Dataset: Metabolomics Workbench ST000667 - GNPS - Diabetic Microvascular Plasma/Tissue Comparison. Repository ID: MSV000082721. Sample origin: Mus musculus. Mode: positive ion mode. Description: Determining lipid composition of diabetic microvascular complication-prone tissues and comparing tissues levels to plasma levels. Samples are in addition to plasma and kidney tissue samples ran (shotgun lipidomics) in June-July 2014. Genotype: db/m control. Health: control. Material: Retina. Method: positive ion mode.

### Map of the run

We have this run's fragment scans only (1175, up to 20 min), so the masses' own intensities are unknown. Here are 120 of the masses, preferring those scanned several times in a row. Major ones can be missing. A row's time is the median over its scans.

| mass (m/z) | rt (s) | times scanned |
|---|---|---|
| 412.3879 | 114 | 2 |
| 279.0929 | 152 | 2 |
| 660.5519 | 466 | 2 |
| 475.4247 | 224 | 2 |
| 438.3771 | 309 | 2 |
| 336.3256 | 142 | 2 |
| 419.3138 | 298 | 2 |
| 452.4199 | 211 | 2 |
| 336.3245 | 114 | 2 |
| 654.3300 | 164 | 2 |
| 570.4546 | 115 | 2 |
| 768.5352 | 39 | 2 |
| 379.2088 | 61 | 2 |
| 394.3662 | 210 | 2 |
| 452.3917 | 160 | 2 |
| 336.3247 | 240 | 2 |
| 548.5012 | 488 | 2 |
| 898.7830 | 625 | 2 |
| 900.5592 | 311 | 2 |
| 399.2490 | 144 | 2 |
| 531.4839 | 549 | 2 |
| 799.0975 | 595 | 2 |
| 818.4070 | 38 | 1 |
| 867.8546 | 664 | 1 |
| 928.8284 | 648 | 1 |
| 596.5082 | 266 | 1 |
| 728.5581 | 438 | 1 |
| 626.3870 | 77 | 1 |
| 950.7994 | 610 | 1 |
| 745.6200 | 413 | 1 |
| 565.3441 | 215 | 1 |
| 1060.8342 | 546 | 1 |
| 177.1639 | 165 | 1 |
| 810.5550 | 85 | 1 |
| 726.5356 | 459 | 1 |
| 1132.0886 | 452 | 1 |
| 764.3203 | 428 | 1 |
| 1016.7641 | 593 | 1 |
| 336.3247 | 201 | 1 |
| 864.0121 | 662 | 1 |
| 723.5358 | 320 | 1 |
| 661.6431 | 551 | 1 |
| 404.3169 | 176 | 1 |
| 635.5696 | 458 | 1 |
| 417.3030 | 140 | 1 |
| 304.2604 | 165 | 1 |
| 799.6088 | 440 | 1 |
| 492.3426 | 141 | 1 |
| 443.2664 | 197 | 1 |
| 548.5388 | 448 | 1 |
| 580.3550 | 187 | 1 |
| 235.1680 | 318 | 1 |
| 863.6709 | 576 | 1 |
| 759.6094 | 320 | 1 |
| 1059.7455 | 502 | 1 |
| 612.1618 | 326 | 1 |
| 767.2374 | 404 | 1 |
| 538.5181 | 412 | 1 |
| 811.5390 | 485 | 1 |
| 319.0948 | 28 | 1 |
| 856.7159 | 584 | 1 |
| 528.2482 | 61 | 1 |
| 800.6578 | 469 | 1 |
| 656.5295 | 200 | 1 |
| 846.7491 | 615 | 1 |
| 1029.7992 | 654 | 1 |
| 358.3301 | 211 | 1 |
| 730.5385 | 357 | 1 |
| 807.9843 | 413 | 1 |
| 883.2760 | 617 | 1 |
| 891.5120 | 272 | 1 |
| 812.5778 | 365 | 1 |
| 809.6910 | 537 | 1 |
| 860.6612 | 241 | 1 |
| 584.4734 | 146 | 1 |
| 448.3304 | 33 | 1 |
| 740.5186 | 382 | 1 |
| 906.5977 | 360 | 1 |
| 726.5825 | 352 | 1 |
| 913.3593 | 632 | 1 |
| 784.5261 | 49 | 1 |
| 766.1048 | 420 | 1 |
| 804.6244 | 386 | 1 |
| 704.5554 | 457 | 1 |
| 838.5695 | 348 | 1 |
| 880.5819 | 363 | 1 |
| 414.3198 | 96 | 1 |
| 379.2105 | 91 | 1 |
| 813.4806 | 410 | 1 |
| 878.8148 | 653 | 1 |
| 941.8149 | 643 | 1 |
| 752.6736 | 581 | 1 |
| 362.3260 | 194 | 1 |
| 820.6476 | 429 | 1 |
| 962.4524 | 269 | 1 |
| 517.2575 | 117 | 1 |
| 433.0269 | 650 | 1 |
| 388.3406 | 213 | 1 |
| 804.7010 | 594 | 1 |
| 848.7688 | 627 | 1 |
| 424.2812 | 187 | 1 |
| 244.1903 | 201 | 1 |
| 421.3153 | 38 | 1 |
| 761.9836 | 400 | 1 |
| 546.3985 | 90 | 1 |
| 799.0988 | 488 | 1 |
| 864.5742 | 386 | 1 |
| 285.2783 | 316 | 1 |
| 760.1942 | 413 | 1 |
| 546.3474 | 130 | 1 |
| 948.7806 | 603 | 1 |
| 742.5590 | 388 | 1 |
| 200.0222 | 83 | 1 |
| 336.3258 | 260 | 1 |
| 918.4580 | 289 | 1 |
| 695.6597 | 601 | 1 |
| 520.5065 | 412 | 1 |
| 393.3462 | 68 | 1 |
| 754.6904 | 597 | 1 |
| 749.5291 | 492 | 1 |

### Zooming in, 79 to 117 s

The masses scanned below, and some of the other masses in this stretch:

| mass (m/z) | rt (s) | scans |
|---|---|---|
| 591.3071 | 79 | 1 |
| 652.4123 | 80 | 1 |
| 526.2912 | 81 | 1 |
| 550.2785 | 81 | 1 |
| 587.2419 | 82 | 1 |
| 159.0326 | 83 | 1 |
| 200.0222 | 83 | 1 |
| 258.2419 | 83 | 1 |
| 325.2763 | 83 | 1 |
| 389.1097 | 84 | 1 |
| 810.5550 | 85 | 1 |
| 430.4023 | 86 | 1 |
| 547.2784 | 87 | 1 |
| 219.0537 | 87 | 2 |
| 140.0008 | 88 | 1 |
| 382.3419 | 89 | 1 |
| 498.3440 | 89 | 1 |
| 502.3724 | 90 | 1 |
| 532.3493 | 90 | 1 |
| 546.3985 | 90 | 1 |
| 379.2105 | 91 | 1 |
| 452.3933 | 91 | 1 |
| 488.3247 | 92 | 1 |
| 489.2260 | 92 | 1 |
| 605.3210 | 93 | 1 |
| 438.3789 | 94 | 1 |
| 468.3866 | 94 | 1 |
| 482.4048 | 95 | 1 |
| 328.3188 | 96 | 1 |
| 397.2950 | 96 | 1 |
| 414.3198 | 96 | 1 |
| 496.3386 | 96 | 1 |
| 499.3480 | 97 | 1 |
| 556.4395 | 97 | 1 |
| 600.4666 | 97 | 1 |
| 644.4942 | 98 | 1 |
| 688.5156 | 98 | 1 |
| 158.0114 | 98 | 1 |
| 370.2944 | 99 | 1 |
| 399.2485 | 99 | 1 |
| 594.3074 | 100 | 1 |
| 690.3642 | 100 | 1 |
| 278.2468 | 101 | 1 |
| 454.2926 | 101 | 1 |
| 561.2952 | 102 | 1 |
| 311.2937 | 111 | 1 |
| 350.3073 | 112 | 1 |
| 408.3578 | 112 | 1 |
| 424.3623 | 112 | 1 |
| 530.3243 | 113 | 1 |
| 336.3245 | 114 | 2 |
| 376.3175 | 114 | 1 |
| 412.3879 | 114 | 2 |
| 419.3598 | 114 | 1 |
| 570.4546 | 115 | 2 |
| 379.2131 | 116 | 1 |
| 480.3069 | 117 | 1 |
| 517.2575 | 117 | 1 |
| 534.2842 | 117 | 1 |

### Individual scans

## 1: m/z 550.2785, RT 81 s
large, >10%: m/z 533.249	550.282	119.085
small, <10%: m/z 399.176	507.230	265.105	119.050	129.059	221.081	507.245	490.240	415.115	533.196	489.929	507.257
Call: Ion C27H44NNaO7P+, likely [M+Na]+ of C27H44NO7P; structure open. What was isolated is the M+2 isotope of that ion. (p = 0.70)

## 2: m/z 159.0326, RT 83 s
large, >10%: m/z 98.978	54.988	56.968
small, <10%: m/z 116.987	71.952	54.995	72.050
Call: Likely inorganic or metal-containing ion. (p = 0.80)

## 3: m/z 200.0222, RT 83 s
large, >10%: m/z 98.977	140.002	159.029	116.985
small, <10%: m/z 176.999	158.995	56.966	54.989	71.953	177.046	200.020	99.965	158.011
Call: Probably not a sample metabolite as such: calcium adduct ion, CaC6H10NO4+. (p = 0.80)

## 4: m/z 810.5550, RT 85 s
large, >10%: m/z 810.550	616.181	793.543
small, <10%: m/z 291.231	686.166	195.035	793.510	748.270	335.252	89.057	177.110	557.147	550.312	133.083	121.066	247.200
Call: Ion formula probably C41H80NO14+. A better scan would help confirm this.

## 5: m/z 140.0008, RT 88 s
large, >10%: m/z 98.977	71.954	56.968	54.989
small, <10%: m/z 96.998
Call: Likely inorganic or metal-containing ion. (p = 0.80)

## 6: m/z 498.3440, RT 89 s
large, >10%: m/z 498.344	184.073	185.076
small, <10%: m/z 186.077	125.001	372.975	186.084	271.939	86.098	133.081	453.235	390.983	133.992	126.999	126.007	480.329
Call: Ion formula probably C24H51NO7P+. What was isolated is the M+2 isotope of that ion. (p = 0.79)

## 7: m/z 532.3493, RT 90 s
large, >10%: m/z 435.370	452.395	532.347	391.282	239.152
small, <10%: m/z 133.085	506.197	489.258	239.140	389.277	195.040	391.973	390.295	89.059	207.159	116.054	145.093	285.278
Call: Tentatively CCCCCCCCCCCCCCOCCOCCOCCOCCOCCOS(=O)(=O)O or a related isomer (C24H50O9S, [M+NH4]+). (p = 0.53).
Assigned peaks:
  m/z 532.347 precursor
  m/z 435.370 C24H51O6+ loss of H3NO3S
  m/z 239.152 C13H21NO3+•
  m/z 133.085 C6H13O3+

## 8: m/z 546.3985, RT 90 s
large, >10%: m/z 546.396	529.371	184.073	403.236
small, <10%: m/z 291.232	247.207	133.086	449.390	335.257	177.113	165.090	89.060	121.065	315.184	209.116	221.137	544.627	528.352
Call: Losses from the precursor: NH3 to 529.371. Small ions: 89.060 C4H9O2+. No confident formula. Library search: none.

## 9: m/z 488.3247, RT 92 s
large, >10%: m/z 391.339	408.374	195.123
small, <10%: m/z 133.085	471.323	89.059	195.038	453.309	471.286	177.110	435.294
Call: Tentatively CCCCCCCCCCCCCCOCCOCCOCCOCCOS(=O)(=O)O or a related isomer (C22H46O8S, [M+NH4]+). (p = 0.61).
Assigned peaks:
  m/z 391.339 C22H47O5+ loss of H3NO3S
  m/z 195.123 C8H19O5+
  m/z 133.085 C6H13O3+
  m/z 89.059 C4H9O2+

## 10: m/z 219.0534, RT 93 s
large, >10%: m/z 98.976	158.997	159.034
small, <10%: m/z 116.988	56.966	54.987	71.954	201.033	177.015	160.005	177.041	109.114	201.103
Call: Likely metal adduct ion. (p = 0.60)

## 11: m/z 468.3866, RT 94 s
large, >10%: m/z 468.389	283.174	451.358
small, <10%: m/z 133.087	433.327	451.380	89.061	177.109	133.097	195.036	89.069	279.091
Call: Ion formula probably C24H54NO7+. A better scan would help confirm this. (p = 0.71).
Assigned peaks:
  m/z 468.389 precursor
  m/z 283.174 C12H27O7+
Possible structures for C24H50O7 [M+NH4]+ (probability):
  Hexaethylene glycol monododecyl ether, CCCCCCCCCCCCOCCOCCOCCOCCOCCOCCO 0.33
  something else 0.67

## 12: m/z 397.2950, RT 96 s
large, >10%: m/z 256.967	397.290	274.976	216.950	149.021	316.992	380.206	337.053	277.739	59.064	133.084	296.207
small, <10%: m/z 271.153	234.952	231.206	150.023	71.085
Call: Ion formula probably C23H41O5+. This ion alone may not settle the call. Some main peaks are unassigned, so the spectrum may be mixed.

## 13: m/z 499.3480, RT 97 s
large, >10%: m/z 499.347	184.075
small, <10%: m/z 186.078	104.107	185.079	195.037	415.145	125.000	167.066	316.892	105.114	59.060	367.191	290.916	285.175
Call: Small ions: 105.114 C3H13N4+, 104.107 C5H14NO+, 59.060 C2H7N2+. No confident formula. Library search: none.

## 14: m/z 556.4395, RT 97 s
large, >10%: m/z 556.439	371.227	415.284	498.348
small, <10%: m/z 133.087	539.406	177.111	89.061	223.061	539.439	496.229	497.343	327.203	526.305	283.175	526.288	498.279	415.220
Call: Ion formula probably C28H62NO9+.

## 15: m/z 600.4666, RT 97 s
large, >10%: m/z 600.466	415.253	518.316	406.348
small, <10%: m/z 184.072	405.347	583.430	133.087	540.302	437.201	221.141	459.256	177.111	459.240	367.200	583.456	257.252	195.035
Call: Small ions: 133.087 C6H13O3+. No confident formula. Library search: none.

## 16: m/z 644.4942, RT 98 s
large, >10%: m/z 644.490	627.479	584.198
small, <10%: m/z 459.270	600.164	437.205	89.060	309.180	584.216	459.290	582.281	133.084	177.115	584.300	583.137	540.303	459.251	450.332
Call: Ion formula probably C32H70NO11+. A better scan would help confirm this.

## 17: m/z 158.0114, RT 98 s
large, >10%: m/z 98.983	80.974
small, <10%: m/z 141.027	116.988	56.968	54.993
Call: Likely inorganic or metal-containing ion. (p = 0.80)

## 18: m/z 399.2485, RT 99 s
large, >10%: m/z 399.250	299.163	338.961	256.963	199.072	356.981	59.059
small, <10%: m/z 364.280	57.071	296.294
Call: [M+H]+ of C18H39O7P: Tri(butoxyethyl)phosphate, CCCCOCCOP(=O)(OCCOCCCC)OCCOCCCC, or an isomer much like it.

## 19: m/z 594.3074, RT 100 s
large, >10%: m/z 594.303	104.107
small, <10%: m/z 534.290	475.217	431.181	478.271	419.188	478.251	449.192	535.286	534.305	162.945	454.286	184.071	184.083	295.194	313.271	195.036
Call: Losses from the precursor: C2H4O2 to 534.290. Small ions: 104.107 C5H14NO+. No confident formula. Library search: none.

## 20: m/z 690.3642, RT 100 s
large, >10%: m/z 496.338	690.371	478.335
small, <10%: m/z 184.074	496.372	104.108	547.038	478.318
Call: Candidate ion formulas, none certain: C33H56NO14+, score 0.09. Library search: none.

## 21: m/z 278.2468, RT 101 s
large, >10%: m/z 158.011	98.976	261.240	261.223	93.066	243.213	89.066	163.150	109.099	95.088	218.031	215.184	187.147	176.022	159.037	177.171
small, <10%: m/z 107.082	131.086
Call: No confident formula. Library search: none.

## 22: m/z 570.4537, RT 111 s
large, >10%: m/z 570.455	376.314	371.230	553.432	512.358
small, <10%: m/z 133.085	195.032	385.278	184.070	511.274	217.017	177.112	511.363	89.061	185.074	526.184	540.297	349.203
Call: Ion formula probably C29H64NO9+. A better scan would help confirm this.

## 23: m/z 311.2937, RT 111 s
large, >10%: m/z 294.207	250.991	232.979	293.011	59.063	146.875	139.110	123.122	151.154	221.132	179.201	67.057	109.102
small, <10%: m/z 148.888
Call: The ion is C20H39O2+. A better scan would help confirm this. Some main peaks are unassigned, so the spectrum may be mixed.

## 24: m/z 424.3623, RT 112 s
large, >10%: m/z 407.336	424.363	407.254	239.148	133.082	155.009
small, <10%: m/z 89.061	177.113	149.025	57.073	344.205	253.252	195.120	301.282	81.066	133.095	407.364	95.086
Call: [M+NH4]+ of C22H46O6; probably Laureth-5, CCCCCCCCCCCCOCCOCCOCCOCCOCCO or a near isomer. (p = 0.72). Class: Organooxygen compounds. A better scan would help confirm this.
Assigned peaks:
  m/z 424.363 precursor
  m/z 407.336 C22H47O6+ loss of NH3
  m/z 239.148 C10H23O6+

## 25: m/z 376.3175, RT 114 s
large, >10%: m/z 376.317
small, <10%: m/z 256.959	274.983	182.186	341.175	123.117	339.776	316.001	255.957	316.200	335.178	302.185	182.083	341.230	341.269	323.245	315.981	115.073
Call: Small ions: 123.117 C9H15+. No confident formula. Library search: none.

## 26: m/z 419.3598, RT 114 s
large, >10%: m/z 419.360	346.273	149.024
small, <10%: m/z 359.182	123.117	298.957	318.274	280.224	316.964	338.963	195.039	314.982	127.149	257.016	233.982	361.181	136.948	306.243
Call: Small ions: 127.149 C9H19+, 123.117 C9H15+. No confident formula. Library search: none.

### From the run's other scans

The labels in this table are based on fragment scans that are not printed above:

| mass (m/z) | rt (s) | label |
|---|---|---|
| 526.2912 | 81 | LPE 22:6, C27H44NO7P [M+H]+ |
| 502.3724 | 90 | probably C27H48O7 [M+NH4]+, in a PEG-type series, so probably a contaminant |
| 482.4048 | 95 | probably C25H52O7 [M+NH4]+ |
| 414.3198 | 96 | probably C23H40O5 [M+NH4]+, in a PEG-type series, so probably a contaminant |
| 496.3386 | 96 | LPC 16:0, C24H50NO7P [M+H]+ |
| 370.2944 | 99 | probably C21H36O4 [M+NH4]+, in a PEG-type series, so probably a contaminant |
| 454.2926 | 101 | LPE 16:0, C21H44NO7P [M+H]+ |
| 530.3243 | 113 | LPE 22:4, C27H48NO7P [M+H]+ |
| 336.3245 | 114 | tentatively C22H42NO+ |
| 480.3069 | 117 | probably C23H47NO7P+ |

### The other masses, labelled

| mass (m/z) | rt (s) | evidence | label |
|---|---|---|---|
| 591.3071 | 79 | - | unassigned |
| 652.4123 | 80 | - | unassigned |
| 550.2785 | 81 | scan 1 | perhaps an isotope peak of C27H44NNaO7P+ |
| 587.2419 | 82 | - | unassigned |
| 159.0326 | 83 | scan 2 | probably an inorganic or metal-containing ion |
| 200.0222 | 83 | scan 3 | probably a calcium adduct ion |
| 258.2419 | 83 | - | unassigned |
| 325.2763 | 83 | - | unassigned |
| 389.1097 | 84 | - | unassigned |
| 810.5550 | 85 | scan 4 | tentatively C41H80NO14+ |
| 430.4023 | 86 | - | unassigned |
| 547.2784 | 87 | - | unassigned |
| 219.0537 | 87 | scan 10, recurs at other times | probably a metal adduct ion (perhaps background, or a peak's tail) |
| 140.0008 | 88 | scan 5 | probably an inorganic or metal-containing ion |
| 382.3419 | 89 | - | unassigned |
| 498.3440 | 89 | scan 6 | perhaps an isotope peak of C24H51NO7P+ |
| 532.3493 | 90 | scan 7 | tentatively CCCCCCCCCCCCCCOCCOCCOCCOCCOCCOS(=O)(=O)O or an isomer, C24H50O9S [M+NH4]+, usually a lab contaminant |
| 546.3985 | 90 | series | likely an ethoxylated polymer, one of a series with steps of C2H4O |
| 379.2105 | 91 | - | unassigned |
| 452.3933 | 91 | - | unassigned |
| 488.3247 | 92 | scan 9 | tentatively CCCCCCCCCCCCCCOCCOCCOCCOCCOS(=O)(=O)O or an isomer, C22H46O8S [M+NH4]+, usually a lab contaminant |
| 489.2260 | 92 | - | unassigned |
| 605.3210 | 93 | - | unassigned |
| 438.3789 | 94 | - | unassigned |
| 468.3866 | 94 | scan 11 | tentatively C24H54NO7+ |
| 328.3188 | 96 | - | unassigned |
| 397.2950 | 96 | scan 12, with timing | probably [M+H]+ of the molecule that gives 414.3198 (C23H40O5), in a PEG-type series, so probably a contaminant |
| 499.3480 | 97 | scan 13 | unassigned |
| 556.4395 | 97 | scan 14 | tentatively C28H62NO9+ |
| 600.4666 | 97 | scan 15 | unassigned |
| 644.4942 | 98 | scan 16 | tentatively C32H70NO11+ |
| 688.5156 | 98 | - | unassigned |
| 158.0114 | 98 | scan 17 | probably an inorganic or metal-containing ion |
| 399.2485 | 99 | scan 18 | likely Tri(butoxyethyl)phosphate or an isomer, C18H39O7P [M+H]+, usually a lab contaminant |
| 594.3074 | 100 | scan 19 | unassigned |
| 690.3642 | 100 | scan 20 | unassigned |
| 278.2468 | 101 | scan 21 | unassigned |
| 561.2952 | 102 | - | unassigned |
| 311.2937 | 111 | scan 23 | probably C20H39O2+ (the spectrum may be mixed) |
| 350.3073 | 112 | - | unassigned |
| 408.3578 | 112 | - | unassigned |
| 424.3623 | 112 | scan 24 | likely Laureth-5 or an isomer, C22H46O6 [M+NH4]+, usually a lab contaminant |
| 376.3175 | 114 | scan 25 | unassigned |
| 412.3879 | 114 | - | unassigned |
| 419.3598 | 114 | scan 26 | unassigned |
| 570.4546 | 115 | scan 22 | tentatively C29H64NO9+ |
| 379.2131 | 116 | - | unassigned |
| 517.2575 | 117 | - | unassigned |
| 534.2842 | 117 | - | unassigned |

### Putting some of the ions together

- At 96 s, 2 masses probably come from one molecule, C23H40O5, in a PEG-type series, so probably a contaminant: 414.3198 [M+NH4]+ and 397.2950 [M+H]+.